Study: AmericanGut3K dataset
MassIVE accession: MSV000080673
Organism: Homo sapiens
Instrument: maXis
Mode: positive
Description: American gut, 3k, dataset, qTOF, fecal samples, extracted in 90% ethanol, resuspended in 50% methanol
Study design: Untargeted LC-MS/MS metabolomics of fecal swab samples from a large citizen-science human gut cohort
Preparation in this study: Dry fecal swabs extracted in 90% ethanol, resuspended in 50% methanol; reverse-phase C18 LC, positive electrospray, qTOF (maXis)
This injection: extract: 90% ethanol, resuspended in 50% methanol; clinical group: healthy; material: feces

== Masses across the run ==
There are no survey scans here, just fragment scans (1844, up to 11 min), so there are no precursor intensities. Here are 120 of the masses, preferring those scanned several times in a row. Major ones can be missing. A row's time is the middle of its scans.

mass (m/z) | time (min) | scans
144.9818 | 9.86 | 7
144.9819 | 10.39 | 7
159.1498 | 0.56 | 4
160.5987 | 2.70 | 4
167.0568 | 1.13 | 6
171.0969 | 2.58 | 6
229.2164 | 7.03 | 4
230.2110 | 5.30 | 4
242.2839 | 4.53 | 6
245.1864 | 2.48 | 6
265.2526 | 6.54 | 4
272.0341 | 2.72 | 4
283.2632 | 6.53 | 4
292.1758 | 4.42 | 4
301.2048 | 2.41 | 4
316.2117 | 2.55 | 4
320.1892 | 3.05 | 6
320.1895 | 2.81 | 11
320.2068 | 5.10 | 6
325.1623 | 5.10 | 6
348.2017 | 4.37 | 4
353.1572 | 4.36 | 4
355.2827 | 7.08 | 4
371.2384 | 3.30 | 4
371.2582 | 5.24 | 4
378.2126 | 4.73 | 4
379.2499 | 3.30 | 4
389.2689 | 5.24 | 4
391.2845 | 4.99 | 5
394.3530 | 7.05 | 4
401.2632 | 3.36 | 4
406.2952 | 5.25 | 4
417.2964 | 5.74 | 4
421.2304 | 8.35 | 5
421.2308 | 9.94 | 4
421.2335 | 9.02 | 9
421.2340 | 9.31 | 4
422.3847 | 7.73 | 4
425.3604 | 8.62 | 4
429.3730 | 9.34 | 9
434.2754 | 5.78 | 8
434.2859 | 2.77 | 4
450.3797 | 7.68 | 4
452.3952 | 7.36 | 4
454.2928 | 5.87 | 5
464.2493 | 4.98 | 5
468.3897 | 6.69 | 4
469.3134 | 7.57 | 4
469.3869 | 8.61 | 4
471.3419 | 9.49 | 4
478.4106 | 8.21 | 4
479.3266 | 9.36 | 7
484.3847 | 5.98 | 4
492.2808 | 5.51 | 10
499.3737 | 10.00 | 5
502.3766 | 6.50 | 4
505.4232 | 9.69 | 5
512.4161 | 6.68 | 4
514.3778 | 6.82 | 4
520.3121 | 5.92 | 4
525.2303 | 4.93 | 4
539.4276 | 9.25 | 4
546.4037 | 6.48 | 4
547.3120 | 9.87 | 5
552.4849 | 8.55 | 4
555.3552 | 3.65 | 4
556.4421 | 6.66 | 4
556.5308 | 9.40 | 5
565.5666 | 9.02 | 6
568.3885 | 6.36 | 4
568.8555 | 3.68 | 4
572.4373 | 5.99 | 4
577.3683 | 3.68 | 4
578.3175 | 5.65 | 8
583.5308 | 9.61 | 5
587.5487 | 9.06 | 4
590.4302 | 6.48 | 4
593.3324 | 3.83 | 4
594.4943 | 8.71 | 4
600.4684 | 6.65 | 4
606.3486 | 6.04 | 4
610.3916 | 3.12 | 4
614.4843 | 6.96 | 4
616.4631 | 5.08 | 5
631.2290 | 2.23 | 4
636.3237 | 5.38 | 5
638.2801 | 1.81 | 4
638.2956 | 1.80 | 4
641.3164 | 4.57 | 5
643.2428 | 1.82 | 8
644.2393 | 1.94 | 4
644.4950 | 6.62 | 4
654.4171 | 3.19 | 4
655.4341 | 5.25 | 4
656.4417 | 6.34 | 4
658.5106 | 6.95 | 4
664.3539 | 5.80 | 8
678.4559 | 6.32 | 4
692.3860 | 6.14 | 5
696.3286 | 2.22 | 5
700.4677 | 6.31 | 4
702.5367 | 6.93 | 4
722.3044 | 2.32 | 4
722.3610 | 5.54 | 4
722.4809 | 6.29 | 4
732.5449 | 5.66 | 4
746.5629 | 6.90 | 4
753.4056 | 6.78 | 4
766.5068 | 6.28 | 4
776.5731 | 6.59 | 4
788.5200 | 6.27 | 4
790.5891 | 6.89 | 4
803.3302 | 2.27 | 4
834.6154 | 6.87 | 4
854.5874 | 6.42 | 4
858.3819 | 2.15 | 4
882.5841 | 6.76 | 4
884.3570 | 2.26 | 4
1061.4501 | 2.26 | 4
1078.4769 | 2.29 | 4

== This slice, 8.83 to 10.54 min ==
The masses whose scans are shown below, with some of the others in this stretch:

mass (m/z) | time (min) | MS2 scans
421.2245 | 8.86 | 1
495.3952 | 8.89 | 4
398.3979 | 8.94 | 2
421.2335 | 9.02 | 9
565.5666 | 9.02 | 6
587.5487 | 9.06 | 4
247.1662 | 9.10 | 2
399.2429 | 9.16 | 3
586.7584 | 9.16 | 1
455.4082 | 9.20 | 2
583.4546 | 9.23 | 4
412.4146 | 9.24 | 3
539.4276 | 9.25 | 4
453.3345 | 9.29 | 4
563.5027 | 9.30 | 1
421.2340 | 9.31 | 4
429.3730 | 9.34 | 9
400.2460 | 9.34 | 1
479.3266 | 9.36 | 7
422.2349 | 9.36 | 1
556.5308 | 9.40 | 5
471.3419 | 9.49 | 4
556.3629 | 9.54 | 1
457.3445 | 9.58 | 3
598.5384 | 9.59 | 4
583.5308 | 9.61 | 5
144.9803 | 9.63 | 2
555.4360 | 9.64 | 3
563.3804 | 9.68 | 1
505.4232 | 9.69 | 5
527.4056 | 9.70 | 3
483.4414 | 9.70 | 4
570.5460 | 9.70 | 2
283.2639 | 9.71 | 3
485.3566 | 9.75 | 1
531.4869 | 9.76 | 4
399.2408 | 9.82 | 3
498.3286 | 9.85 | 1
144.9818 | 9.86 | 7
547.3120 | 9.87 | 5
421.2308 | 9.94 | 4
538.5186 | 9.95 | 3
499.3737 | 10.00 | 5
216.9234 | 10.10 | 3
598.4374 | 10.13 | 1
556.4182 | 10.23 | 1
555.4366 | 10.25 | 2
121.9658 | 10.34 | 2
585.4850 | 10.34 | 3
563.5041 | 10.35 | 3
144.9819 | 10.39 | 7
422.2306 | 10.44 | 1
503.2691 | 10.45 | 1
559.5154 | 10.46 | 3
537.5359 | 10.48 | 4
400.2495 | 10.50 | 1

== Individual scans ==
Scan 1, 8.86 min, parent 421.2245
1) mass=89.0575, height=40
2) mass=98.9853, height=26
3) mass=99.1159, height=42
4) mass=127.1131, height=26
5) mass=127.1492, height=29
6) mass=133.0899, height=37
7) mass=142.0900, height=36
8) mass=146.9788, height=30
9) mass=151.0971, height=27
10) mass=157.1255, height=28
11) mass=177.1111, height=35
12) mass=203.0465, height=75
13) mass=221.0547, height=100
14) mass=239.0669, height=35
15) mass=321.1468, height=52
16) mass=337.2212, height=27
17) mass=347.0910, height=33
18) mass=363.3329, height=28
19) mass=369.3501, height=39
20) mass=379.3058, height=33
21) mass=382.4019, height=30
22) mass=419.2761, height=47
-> Small ions: 99.1159 C7H15+. No formula scored well. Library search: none.

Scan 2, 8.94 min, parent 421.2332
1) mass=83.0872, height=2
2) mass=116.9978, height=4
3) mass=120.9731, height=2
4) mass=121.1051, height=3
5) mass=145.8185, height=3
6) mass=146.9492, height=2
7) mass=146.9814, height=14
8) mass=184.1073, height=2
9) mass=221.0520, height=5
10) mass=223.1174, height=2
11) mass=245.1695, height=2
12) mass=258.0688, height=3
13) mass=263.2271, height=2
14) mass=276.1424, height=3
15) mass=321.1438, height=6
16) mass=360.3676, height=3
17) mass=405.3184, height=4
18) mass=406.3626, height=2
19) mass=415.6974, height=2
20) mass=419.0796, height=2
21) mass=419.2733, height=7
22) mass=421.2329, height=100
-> Fragments: 321.1438 C12H27NaO6P+, 146.9814 C2H5NaO4P+. [M+Na]+ of C18H39O7P; best candidate, uncertain: Tri(butoxyethyl)phosphate, CCCCOCCOP(=O)(OCCOCCCC)OCCOCCCC.

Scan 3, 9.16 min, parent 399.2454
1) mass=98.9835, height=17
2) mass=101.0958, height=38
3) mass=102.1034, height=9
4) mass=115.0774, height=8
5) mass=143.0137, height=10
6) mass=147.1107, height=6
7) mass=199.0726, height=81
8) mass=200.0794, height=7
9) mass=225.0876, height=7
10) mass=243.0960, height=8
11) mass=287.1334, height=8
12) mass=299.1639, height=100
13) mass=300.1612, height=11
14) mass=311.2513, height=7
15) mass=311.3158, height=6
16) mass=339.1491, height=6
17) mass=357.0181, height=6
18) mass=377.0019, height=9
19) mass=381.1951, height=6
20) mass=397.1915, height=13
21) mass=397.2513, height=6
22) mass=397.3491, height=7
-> No formula scored well. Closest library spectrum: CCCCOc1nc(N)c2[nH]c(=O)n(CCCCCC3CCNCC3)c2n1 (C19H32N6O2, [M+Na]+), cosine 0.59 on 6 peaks; too weak to name it.

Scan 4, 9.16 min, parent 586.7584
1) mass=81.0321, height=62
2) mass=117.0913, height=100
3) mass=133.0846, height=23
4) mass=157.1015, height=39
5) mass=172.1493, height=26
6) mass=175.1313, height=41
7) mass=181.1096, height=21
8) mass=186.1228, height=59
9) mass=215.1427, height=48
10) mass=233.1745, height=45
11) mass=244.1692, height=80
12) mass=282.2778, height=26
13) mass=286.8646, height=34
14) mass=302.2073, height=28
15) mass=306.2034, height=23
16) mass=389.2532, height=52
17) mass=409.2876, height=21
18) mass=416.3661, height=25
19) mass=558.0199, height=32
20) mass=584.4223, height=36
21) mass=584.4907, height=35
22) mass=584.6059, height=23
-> Small ions: 157.1015 C12H13+, 117.0913 C6H13O2+. No formula scored well. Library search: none.

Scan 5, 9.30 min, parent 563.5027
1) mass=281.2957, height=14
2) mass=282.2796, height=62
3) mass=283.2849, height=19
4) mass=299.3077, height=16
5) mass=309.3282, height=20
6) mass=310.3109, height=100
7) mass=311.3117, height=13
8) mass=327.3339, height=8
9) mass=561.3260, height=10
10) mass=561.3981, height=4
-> Ion formula probably C36H67O4+. Another ion of the same compound would help confirm this. Much of the strong signal is not assigned to this ion.

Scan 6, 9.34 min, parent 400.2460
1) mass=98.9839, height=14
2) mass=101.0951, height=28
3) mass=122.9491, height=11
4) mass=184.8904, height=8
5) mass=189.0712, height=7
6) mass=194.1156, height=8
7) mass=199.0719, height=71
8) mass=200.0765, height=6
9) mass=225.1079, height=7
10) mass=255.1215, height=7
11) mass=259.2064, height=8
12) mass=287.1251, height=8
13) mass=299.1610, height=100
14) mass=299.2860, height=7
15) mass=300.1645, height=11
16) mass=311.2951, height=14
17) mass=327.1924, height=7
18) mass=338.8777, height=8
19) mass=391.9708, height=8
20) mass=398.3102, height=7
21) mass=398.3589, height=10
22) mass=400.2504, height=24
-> Tentative formulas, best first: C17H39NO7P+ 0.30. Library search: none.

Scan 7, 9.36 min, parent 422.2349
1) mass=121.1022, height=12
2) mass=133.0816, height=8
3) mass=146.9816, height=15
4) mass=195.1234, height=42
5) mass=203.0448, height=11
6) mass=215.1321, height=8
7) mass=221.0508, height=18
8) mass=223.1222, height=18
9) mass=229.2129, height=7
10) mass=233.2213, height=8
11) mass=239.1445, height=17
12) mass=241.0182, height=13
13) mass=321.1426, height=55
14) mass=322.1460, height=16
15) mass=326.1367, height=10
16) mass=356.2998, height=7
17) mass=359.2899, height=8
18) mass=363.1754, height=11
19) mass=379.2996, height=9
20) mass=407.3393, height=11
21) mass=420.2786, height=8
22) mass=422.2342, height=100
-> Ion formula probably C18H39NaO7P+. The selected precursor is its M+1 isotope peak.

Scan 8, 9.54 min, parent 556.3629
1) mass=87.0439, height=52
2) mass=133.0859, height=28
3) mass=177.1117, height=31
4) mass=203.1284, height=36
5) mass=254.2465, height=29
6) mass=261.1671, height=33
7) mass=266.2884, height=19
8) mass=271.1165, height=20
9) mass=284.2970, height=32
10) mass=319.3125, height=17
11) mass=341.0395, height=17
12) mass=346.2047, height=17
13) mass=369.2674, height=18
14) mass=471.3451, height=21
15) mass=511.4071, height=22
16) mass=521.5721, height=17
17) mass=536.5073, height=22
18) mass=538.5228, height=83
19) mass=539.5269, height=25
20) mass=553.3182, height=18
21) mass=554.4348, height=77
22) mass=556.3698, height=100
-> Small ions: 87.0439 C4H7O2+. No formula scored well. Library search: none.

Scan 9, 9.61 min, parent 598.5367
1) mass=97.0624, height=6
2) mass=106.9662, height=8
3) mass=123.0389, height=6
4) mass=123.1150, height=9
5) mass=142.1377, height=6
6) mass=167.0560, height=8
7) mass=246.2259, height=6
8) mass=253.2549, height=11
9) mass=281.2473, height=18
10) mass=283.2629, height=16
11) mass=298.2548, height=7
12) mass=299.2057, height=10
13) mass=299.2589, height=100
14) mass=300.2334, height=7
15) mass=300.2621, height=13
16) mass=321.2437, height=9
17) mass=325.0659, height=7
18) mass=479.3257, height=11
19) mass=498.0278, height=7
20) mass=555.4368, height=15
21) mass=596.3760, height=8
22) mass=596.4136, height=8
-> Ion C36H72NO5+, likely [M+NH4]+ of C36H68O5; structure open. A better scan would help confirm this.

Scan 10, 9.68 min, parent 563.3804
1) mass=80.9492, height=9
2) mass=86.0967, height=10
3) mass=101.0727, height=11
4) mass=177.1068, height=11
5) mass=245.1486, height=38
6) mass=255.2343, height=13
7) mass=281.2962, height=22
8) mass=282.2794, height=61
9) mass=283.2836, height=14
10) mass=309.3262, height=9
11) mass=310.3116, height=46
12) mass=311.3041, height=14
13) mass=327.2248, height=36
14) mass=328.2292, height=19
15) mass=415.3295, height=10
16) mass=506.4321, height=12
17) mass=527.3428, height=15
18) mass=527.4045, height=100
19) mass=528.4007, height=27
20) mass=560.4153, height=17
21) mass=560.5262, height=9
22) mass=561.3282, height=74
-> Neutral losses: HCl to 527.4045. Small ions: 86.0967 C5H12N+. No formula scored well. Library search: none.

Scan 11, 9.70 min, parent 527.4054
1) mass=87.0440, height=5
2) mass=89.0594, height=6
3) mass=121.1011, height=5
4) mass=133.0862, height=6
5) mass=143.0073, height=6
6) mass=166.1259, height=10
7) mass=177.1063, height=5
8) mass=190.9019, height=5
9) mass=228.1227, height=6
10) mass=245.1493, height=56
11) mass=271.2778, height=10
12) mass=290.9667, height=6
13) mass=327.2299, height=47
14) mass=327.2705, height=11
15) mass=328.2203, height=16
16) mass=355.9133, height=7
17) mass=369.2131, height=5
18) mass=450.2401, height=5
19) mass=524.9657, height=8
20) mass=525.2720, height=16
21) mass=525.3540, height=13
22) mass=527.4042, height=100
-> Small ions: 121.1011 C9H13+, 89.0594 C4H9O2+, 87.0440 C4H7O2+. No formula scored well. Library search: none.

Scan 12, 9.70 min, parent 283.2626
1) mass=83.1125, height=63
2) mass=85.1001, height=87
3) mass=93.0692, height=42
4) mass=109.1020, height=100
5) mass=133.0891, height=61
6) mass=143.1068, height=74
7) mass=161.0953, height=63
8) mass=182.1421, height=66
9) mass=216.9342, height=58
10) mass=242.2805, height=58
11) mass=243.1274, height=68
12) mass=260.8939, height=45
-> Fragments: 143.1068 C8H15O2+, 109.1020 C8H13+, 93.0692 C7H9+, 85.1001 C6H13+. Ion C18H35O2+, likely [M+H]+ of C18H34O2; structure open.

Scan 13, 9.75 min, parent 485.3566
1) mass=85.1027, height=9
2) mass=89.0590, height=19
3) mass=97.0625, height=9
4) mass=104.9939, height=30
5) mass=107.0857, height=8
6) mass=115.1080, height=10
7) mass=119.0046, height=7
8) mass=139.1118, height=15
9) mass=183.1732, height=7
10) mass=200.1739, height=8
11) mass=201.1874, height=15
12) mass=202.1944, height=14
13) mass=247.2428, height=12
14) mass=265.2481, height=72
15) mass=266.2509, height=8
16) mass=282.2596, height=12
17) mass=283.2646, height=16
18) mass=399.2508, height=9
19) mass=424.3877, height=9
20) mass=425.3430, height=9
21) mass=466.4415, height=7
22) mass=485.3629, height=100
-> Small ions: 139.1118 C9H15O+, 107.0857 C8H11+, 89.0590 C4H9O2+. No formula scored well. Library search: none.

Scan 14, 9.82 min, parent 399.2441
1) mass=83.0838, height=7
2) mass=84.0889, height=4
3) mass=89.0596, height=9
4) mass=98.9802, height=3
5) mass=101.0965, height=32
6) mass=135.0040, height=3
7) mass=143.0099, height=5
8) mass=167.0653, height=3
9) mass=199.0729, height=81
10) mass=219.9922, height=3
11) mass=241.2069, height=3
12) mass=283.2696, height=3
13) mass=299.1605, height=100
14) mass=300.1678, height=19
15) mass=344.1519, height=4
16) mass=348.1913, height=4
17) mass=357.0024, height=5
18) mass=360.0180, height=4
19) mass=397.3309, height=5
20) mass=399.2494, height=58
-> Small ions: 101.0965 C6H13O+, 89.0596 C4H9O2+. No formula scored well. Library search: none.

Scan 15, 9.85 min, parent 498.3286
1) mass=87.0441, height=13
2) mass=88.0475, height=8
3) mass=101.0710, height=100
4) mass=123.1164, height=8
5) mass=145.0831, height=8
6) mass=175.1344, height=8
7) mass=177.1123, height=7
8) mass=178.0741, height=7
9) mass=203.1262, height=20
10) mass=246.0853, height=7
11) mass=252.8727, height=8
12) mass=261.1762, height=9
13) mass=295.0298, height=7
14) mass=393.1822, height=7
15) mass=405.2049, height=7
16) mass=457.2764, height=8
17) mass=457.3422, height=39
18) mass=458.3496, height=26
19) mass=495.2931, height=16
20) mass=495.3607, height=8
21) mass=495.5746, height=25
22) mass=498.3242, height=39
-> Small ions: 123.1164 C9H15+, 101.0710 C4H9N2O+, 87.0441 C4H7O2+. No formula scored well. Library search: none.

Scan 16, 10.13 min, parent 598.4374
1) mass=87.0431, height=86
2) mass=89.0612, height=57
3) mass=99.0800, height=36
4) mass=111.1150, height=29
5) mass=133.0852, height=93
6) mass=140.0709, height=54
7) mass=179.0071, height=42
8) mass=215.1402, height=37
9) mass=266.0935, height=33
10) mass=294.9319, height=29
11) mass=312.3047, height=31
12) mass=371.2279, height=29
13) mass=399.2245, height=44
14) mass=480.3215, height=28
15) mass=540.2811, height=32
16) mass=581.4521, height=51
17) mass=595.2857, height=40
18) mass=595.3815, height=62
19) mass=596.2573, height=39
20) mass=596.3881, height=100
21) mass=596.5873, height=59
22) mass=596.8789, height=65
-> Small ions: 140.0709 C7H10NO2+, 87.0431 C4H7O2+. No formula scored well. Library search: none.

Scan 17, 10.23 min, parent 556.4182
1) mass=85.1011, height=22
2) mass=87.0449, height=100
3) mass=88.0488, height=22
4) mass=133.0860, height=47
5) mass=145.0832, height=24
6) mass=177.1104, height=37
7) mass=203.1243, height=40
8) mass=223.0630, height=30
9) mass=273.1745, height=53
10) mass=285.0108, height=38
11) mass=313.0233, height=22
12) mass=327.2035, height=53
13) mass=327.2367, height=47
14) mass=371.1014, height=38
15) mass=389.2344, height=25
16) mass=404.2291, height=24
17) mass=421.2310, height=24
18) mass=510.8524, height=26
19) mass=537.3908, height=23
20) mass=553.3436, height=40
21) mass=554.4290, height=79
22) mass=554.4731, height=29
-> Small ions: 87.0449 C4H7O2+, 85.1011 C6H13+. No formula scored well. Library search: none.

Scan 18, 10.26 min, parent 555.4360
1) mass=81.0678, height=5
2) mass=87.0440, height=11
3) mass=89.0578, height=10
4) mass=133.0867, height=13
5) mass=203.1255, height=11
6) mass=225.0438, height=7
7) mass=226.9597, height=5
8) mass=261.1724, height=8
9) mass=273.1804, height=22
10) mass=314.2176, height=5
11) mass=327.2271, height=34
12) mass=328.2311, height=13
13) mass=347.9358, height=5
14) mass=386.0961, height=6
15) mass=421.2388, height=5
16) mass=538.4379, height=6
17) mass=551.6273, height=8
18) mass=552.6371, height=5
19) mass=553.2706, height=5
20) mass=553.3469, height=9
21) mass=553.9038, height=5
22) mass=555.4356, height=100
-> Small ions: 87.0440 C4H7O2+. No formula scored well. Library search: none.

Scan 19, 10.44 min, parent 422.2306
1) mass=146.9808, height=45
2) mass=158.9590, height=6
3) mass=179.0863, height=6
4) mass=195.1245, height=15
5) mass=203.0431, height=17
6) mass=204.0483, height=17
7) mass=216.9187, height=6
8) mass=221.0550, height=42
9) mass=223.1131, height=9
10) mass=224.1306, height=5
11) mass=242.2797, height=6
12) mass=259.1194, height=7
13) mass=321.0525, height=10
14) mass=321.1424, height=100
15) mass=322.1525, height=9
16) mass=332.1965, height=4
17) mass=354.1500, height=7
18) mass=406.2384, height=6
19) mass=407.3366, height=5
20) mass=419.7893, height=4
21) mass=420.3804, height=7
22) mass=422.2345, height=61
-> Ion formula probably C24H33NNaO4+. Another ion of the same compound would help confirm this.

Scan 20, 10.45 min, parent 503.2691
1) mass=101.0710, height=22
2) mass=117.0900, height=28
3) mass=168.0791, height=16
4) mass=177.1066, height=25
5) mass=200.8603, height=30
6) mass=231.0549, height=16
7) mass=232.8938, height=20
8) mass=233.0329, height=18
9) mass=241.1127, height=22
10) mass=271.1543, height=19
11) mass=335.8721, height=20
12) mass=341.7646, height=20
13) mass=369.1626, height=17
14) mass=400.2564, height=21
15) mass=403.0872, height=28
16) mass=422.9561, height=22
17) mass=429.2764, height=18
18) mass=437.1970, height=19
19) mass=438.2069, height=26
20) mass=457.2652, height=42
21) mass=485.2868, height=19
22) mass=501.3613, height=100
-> Neutral losses: CH2O2 to 457.2652. Small ions: 101.0710 C4H9N2O+. No formula scored well. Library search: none.

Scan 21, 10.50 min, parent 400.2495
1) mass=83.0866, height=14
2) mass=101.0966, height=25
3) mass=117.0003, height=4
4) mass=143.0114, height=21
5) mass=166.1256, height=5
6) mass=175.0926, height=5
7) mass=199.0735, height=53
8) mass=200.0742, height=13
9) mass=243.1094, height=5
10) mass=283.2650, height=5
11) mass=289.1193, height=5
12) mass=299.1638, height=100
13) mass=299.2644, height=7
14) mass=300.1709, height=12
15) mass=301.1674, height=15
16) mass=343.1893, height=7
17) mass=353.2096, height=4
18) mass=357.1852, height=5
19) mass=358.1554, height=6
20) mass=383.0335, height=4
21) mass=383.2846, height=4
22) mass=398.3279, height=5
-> Ion formula probably C24H34NO4+. A better scan would help confirm this.

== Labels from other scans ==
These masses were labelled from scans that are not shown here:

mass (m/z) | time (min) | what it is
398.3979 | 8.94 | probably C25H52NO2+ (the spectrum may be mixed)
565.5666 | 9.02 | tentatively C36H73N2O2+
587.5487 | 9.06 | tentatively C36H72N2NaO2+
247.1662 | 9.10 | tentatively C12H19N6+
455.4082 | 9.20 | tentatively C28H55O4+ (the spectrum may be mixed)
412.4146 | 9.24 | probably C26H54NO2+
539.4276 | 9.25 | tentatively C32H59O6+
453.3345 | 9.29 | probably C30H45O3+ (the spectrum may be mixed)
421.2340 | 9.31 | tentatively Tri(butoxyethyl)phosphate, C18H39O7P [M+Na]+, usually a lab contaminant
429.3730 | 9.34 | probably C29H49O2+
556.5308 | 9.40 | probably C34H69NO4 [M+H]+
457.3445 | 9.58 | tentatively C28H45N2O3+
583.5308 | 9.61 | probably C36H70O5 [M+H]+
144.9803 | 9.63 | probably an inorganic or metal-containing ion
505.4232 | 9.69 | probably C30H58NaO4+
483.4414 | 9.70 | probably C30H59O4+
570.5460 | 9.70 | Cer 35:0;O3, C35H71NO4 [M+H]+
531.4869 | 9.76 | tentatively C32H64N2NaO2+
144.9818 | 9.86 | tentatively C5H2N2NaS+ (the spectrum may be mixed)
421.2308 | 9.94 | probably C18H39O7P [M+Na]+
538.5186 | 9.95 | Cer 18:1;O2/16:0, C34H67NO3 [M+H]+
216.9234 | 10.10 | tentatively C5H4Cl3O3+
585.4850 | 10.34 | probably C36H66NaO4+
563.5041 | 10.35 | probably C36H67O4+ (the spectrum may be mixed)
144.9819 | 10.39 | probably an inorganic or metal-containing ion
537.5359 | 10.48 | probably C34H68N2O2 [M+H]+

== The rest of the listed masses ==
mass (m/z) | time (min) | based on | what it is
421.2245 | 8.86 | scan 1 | unknown
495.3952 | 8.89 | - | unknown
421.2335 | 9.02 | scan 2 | tentatively Tri(butoxyethyl)phosphate, C18H39O7P [M+Na]+, usually a lab contaminant
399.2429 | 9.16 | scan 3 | unknown
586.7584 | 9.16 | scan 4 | unknown
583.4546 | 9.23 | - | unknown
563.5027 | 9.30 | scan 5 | tentatively C36H67O4+ (the spectrum may be mixed)
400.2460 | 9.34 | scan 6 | unknown
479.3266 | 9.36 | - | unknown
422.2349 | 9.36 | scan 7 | perhaps an isotope peak of C18H39NaO7P+
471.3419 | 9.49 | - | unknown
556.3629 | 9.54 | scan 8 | unknown
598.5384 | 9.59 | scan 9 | probably C36H68O5 [M+NH4]+
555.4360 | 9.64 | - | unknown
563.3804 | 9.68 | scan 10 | unknown
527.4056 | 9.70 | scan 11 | unknown
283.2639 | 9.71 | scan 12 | probably C18H34O2 [M+H]+
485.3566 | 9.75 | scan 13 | unknown
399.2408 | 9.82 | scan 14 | unknown
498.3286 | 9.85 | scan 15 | unknown
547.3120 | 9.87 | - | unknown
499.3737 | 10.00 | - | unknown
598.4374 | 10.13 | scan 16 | unknown
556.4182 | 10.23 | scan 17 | unknown
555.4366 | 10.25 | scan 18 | unknown
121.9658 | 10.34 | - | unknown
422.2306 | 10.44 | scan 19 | tentatively C24H33NNaO4+
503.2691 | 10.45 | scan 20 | unknown
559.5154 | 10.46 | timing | probably [M+Na]+ of the molecule that gives 537.5359 (C34H68N2O2)
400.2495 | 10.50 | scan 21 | tentatively C24H34NO4+

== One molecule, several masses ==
- At 10.48 min, 2 masses probably come from one molecule, C34H68N2O2: 537.5359 [M+H]+ and 559.5154 [M+Na]+.